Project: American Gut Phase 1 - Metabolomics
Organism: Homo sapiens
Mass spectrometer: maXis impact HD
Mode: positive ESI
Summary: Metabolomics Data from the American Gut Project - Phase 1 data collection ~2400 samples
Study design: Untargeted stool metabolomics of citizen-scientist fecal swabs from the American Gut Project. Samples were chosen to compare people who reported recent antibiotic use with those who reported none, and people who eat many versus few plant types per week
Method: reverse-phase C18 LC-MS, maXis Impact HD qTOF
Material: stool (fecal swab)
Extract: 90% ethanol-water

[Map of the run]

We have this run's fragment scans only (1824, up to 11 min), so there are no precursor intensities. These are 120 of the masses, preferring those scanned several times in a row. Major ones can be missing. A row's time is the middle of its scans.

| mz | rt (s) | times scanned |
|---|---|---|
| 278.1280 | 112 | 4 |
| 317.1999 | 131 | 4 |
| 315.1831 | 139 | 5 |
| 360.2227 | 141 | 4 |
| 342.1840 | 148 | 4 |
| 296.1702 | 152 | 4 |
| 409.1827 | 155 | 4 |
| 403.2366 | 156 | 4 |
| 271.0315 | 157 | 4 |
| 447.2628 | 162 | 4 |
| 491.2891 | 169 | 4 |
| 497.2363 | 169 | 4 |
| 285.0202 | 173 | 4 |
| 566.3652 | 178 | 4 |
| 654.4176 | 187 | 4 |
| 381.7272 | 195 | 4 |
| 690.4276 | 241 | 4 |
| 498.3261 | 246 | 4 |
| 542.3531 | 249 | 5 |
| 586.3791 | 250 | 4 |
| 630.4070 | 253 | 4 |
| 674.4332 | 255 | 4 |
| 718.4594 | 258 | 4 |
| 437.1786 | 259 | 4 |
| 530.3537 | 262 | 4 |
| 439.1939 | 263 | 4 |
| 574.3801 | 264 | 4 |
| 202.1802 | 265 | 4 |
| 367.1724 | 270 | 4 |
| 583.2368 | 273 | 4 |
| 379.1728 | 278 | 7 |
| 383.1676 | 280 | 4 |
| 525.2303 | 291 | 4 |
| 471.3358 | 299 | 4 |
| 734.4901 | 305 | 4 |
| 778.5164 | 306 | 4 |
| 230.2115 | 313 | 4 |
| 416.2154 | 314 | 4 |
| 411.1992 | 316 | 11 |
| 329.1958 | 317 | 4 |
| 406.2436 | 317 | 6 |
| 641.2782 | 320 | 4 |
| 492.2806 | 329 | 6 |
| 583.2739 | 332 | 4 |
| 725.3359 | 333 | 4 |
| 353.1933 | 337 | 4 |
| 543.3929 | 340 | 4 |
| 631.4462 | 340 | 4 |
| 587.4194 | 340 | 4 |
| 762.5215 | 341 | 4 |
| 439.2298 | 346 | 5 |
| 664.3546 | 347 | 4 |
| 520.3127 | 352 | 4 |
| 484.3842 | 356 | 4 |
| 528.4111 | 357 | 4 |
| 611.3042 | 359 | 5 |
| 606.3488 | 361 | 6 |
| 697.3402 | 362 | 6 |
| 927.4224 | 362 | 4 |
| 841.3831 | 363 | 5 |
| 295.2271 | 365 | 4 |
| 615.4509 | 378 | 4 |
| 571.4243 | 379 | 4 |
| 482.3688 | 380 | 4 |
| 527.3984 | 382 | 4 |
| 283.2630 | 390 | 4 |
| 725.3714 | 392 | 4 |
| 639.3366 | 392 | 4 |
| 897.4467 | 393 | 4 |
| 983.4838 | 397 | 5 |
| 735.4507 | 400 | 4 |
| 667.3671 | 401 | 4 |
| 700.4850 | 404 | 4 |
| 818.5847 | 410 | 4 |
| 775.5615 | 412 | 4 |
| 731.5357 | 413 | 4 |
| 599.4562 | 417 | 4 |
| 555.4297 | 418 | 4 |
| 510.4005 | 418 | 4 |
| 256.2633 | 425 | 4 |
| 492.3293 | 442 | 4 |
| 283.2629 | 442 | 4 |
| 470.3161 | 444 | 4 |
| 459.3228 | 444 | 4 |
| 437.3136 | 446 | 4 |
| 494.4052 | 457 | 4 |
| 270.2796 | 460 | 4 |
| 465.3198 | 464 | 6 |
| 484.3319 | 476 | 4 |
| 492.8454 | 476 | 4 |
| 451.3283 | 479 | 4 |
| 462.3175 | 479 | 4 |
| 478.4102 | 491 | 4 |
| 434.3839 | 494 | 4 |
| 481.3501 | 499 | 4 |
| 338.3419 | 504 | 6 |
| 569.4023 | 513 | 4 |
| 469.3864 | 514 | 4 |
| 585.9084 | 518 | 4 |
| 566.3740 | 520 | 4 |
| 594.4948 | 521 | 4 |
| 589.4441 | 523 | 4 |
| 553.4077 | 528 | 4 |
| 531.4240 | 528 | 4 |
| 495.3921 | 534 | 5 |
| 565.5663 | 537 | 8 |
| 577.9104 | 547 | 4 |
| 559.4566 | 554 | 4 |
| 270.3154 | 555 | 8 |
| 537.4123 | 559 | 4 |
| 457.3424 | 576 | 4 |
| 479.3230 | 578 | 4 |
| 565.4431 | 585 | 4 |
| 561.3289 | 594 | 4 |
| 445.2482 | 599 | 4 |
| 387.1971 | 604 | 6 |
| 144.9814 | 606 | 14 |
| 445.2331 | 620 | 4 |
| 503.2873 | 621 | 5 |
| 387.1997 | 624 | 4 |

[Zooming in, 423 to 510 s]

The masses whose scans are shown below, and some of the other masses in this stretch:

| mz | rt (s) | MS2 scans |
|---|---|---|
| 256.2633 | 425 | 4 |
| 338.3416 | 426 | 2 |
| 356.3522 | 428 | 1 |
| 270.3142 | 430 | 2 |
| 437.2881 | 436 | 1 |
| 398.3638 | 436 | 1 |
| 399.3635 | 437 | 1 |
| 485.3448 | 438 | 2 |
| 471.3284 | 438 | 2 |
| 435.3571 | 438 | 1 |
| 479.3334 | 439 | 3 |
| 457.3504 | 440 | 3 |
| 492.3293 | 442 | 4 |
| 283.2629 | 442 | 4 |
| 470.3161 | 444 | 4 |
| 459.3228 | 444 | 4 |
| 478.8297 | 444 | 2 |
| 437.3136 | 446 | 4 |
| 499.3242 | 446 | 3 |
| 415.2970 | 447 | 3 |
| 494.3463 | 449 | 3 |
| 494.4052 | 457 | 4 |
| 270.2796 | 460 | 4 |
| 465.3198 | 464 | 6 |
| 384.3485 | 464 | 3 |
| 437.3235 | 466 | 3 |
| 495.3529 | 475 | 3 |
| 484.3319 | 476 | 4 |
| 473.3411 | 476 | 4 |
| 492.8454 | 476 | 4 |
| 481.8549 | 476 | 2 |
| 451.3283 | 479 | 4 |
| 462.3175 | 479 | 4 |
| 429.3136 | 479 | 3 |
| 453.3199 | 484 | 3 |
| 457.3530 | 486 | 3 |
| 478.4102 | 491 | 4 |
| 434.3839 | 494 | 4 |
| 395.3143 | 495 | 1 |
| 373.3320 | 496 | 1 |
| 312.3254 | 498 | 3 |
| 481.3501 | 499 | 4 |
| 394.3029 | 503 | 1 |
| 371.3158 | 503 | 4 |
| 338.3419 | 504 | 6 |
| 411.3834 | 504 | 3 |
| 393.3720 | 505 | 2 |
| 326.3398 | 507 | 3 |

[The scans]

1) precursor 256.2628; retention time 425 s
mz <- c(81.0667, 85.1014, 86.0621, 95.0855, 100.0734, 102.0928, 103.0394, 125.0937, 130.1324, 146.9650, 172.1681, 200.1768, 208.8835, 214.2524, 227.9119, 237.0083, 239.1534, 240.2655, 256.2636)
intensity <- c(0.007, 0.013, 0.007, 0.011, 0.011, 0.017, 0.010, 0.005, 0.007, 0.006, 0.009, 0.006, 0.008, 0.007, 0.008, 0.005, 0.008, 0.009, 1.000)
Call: C16H34NO+; most likely C16H33NO as [M+H]+. No structure assigned.

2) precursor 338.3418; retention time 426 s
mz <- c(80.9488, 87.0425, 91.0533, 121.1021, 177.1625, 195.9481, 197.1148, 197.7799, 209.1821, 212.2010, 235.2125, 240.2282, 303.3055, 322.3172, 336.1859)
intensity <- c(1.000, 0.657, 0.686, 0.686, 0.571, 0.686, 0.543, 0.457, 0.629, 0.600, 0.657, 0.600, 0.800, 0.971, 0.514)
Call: The ion is C22H44NO+. This scan alone may not settle the call. Much of the strong signal is not assigned to this ion.

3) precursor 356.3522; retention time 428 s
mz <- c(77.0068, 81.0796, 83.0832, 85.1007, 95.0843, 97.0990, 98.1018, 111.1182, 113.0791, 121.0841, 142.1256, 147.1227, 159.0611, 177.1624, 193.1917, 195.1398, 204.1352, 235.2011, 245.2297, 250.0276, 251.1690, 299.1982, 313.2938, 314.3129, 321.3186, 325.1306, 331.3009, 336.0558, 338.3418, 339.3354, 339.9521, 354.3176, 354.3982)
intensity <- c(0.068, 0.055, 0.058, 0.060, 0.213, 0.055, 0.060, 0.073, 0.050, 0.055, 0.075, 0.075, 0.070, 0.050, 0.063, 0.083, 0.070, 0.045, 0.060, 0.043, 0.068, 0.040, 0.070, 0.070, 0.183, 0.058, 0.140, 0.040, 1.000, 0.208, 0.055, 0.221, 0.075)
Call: C22H46NO2+; most likely C22H45NO2 as [M+H]+. No structure assigned. (p = 0.76).
Fragment ions:
85.1007: C6H13+
177.1624: C13H21+
338.3418: C22H44NO+ (loss of H2O)

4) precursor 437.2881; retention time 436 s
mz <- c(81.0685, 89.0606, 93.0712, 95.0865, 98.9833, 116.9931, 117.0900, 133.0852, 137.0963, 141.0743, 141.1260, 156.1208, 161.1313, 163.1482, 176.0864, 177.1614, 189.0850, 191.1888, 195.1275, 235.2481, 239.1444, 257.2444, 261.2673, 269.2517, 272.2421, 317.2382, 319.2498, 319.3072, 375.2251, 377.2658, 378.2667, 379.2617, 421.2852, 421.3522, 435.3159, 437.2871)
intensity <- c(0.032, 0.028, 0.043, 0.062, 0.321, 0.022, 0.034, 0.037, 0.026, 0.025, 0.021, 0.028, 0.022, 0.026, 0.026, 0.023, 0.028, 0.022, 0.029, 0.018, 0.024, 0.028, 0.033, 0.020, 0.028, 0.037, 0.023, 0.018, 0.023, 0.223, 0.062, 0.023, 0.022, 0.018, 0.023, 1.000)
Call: Ion formula probably C23H42NaO6+. This scan alone may not settle the call. (p = 0.80).
Fragment ions:
117.0900: C6H13O2+
137.0963: C9H13O+
161.1313: C12H17+
163.1482: C12H19+
377.2658: C21H38NaO4+ (loss of C2H4O2)
437.2871: C23H42NaO6+ (precursor)

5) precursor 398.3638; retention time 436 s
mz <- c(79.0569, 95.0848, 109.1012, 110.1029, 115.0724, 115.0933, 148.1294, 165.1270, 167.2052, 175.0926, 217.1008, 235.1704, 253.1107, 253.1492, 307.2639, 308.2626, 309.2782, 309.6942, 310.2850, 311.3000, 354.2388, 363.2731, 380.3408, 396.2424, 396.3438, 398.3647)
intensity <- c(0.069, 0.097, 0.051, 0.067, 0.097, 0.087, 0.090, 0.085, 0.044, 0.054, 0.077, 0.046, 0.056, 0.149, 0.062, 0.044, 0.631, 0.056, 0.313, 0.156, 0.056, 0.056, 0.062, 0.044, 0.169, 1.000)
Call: Ion formula probably C24H48NO3+. (p = 0.83).
Fragment ions:
95.0848: C7H11+
109.1012: C8H13+
165.1270: C11H17O+
309.2782: C20H37O2+ (loss of C4H11NO)
398.3647: C24H48NO3+ (precursor)

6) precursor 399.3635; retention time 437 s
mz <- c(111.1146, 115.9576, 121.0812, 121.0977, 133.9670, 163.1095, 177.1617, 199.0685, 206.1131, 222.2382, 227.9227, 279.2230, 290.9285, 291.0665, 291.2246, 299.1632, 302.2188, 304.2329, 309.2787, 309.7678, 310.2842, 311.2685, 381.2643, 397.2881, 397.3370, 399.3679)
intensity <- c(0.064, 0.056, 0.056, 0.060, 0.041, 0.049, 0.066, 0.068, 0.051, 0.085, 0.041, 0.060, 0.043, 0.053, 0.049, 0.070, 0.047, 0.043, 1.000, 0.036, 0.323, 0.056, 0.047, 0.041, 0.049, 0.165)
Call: Ion formula probably C24H48NO3+. What was isolated is the M+1 isotope of that ion. (p = 0.59)

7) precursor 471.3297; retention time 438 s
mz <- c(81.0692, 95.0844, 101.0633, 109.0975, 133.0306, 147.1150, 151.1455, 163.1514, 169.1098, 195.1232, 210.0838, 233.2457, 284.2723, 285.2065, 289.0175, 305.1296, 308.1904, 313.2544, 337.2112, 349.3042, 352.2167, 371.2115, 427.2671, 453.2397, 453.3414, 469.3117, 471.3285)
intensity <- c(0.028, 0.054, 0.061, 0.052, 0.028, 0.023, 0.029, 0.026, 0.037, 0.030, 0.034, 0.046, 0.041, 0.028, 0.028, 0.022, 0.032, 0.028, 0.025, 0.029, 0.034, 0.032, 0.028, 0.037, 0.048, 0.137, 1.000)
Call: Ion formula probably C24H48NaO7+. This ion alone may not settle the call.

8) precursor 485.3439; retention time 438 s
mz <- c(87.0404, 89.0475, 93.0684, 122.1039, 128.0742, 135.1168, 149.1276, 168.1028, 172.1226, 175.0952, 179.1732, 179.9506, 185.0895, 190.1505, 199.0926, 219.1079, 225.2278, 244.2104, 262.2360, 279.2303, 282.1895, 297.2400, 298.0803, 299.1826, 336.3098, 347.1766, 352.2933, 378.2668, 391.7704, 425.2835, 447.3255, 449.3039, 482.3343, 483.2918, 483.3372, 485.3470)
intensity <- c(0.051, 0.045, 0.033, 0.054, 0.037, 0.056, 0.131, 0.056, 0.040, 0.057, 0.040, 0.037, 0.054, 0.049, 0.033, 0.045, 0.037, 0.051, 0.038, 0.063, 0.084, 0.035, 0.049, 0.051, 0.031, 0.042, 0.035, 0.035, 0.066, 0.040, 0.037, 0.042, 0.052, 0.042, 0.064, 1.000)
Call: By mass alone: 149.1276 C6H17N2O2+, 135.1168 C10H15+.

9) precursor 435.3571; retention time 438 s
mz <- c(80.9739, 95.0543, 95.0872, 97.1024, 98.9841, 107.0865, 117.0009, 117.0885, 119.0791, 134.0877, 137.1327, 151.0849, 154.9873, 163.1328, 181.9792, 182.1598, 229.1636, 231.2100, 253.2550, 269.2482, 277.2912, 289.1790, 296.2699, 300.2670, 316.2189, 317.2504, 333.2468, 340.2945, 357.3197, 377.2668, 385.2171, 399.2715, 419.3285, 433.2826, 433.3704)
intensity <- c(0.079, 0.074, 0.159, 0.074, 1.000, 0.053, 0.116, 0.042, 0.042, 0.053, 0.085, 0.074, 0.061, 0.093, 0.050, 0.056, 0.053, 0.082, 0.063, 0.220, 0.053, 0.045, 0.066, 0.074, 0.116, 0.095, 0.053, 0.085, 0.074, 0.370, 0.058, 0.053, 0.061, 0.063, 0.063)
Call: C24H52O4P+; most likely C24H51O4P as [M+H]+. No structure assigned. This scan alone may not settle the call. (p = 0.76).
Structure candidates for C24H51O4P [M+H]+, most likely first:
Tris(2-ethylhexyl)phosphate, CCCCC(CC)COP(=O)(OCC(CC)CCCC)OCC(CC)CCCC (23%)
tetracosyl dihydrogen phosphate, CCCCCCCCCCCCCCCCCCCCCCCCOP(=O)(O)O (3%)
didodecyl hydrogen phosphate, CCCCCCCCCCCCOP(=O)(O)OCCCCCCCCCCCC (3%)
trioctyl phosphate, CCCCCCCCOP(=O)(OCCCCCCCC)OCCCCCCCC (3%)
none of these (68%)
Fragment ions:
80.9739: H2O3P+
98.9841: H4O4P+
137.1327: C10H17+
231.2100: C17H27+
419.3285: C23H48O4P+ (loss of CH4)

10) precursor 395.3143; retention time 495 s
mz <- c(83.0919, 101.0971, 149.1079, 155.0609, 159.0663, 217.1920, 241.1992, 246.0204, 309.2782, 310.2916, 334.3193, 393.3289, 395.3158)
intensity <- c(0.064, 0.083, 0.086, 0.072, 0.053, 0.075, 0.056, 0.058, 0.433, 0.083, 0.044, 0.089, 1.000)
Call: Ion formula probably C24H43O4+. This scan alone may not settle the call.

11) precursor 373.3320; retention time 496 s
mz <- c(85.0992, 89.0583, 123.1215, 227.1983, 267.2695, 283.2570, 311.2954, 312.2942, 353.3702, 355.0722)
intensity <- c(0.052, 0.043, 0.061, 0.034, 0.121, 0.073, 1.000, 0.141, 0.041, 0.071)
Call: Ion formula probably C22H45O4+. This scan alone may not settle the call. (p = 0.82).
Structure candidates for C22H44O4 [M+H]+, most likely first:
2-(2-hydroxyethoxy)ethyl octadecanoate, CCCCCCCCCCCCCCCCCC(=O)OCCOCCO (31%)
2-(2-hydroxyethoxy)ethyl 16-methylheptadecanoate, CC(C)CCCCCCCCCCCCCCC(=O)OCCOCCO (11%)
2-(2-hydroxyethoxy)ethyl 2-octyldecanoate, CCCCCCCCC(CCCCCCCC)C(=O)OCCOCCO (3%)
none of these (55%)
Fragment ions:
311.2954: C20H39O2+ (loss of C2H6O2)

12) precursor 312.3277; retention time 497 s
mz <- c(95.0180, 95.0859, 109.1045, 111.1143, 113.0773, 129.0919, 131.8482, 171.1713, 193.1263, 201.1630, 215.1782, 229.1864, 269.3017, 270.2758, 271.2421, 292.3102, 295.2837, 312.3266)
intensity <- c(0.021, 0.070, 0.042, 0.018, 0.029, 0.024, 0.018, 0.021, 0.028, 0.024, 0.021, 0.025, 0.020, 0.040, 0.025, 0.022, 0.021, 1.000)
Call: Ion formula probably C20H42NO+. This scan alone may not settle the call.

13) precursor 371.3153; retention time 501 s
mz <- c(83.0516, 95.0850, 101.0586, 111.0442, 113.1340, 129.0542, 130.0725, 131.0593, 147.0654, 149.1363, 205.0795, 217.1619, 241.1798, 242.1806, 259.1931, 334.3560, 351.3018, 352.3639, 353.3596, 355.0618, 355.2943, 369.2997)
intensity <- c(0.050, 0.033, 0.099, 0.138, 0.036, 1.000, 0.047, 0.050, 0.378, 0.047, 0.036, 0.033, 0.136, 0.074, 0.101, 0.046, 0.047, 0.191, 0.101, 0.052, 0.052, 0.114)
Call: The ion is C22H43O4+. This scan alone may not settle the call. (p = 0.96).
Fragment ions:
101.0586: C5H9O2+
111.0442: C6H7O2+
129.0542: C6H9O3+
147.0654: C6H11O4+
241.1798: C14H25O3+

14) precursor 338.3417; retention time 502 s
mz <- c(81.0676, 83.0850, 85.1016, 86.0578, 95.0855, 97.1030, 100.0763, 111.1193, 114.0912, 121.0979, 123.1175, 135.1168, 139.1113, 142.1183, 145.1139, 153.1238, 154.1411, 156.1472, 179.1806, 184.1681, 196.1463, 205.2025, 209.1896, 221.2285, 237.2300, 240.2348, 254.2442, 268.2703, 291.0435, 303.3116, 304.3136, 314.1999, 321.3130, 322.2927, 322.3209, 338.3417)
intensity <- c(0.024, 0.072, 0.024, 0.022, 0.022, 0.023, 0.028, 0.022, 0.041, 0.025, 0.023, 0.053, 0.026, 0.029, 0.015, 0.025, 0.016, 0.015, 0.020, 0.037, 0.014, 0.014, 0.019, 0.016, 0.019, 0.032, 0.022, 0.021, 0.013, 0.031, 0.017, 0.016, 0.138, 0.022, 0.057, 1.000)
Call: Likely the lipid FA 22:1 amide (C22H43NO, [M+H]+). (p = 0.75).
Fragment ions:
83.0850: C6H11+
85.1016: C6H13+
95.0855: C7H11+
100.0763: C5H10NO+
114.0912: C6H12NO+
123.1175: C9H15+
135.1168: C10H15+
139.1113: C9H15O+
184.1681: C11H22NO+
209.1896: C14H25O+
321.3130: C22H41O+ (loss of NH3)
338.3417: C22H44NO+ (precursor)

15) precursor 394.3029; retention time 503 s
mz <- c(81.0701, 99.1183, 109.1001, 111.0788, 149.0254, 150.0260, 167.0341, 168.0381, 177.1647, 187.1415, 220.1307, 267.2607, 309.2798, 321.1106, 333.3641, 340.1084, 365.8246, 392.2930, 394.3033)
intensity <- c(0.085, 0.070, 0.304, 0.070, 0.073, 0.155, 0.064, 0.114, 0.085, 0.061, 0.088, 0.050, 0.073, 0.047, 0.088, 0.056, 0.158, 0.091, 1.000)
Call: Ion formula probably C24H41O4+. What was isolated is the M+1 isotope of that ion.

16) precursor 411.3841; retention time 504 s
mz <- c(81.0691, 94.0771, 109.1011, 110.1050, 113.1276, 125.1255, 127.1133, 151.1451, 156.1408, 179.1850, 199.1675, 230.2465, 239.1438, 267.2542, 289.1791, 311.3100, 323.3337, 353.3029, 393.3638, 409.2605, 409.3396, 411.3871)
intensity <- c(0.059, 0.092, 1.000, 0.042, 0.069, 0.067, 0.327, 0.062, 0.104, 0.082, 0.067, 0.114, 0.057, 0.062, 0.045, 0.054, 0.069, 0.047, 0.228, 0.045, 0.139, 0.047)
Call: Ion formula probably C26H51O3+. (p = 0.81). Likely class: Fatty Acyls.
Structure candidates for C26H50O3 [M+H]+, most likely first:
4-(oxolan-2-yl)butan-2-yl octadecanoate, CCCCCCCCCCCCCCCCCC(=O)OC(C)CCC1CCCO1 (14%)
6-(oxiran-2-yl)hexyl octadecanoate, CCCCCCCCCCCCCCCCCC(=O)OCCCCCCC1CO1 (6%)
none of these (80%)
Fragment ions:
81.0691: C6H9+
109.1011: C8H13+
353.3029: C22H41O3+ (loss of C4H10)
411.3871: C26H51O3+ (precursor)

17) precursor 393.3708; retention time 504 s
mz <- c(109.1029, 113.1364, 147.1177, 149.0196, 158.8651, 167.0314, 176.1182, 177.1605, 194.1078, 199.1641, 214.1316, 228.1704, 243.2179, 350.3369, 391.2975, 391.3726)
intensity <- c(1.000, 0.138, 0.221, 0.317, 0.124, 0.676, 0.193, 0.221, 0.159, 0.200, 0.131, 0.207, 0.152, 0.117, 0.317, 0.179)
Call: Ion formula probably C26H49O2+. This scan alone may not settle the call.

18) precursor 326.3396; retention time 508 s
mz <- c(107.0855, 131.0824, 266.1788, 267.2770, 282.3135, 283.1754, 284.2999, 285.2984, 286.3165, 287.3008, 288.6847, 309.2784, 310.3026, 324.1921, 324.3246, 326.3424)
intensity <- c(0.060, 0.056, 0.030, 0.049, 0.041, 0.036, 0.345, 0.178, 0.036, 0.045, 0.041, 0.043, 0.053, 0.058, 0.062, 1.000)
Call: The ion is C21H44NO+. This scan alone may not settle the call.

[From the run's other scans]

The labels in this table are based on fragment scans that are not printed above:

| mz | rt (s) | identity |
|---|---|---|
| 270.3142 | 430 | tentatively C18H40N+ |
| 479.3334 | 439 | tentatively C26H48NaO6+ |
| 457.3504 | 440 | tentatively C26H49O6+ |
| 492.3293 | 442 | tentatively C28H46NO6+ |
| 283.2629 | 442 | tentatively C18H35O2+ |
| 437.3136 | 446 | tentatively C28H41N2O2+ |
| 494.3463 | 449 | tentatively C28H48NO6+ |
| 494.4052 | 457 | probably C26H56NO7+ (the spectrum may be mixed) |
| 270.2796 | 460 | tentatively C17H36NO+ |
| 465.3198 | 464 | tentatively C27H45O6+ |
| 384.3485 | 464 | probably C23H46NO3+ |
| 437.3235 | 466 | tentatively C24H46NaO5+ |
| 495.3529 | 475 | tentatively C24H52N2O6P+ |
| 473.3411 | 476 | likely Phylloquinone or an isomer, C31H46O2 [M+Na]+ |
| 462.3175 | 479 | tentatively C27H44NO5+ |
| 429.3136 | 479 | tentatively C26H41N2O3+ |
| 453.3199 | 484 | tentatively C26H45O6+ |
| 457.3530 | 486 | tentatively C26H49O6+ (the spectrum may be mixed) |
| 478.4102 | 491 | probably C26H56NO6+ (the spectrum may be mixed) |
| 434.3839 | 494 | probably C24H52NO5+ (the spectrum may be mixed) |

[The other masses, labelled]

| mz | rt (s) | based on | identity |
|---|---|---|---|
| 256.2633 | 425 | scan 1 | probably C16H33NO [M+H]+ |
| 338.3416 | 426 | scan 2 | probably C22H44NO+ (the spectrum may be mixed) |
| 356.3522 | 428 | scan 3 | probably C22H45NO2 [M+H]+ |
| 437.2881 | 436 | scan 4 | tentatively C23H42NaO6+ |
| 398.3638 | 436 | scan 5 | tentatively C24H48NO3+ |
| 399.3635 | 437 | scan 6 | perhaps an isotope peak of C24H48NO3+ |
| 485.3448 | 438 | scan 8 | unassigned |
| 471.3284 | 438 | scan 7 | tentatively C24H48NaO7+ |
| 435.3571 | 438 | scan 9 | probably C24H51O4P [M+H]+ |
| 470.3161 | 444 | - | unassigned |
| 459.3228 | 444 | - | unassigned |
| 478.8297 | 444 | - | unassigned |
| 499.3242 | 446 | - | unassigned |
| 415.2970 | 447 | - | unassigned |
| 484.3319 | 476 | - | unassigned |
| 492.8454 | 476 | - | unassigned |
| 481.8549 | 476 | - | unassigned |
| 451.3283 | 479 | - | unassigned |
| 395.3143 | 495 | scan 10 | tentatively C24H43O4+ |
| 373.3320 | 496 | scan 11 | tentatively C22H45O4+ |
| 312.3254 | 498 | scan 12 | tentatively C20H42NO+ |
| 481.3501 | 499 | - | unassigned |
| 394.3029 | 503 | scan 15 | perhaps an isotope peak of C24H41O4+ |
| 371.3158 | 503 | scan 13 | probably C22H43O4+ |
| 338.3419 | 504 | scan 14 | likely FA 22:1 amide, C22H43NO [M+H]+, usually a lab contaminant |
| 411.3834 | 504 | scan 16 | tentatively C26H51O3+ |
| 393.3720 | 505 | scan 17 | tentatively C26H49O2+ |
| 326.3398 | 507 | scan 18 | probably C21H44NO+ |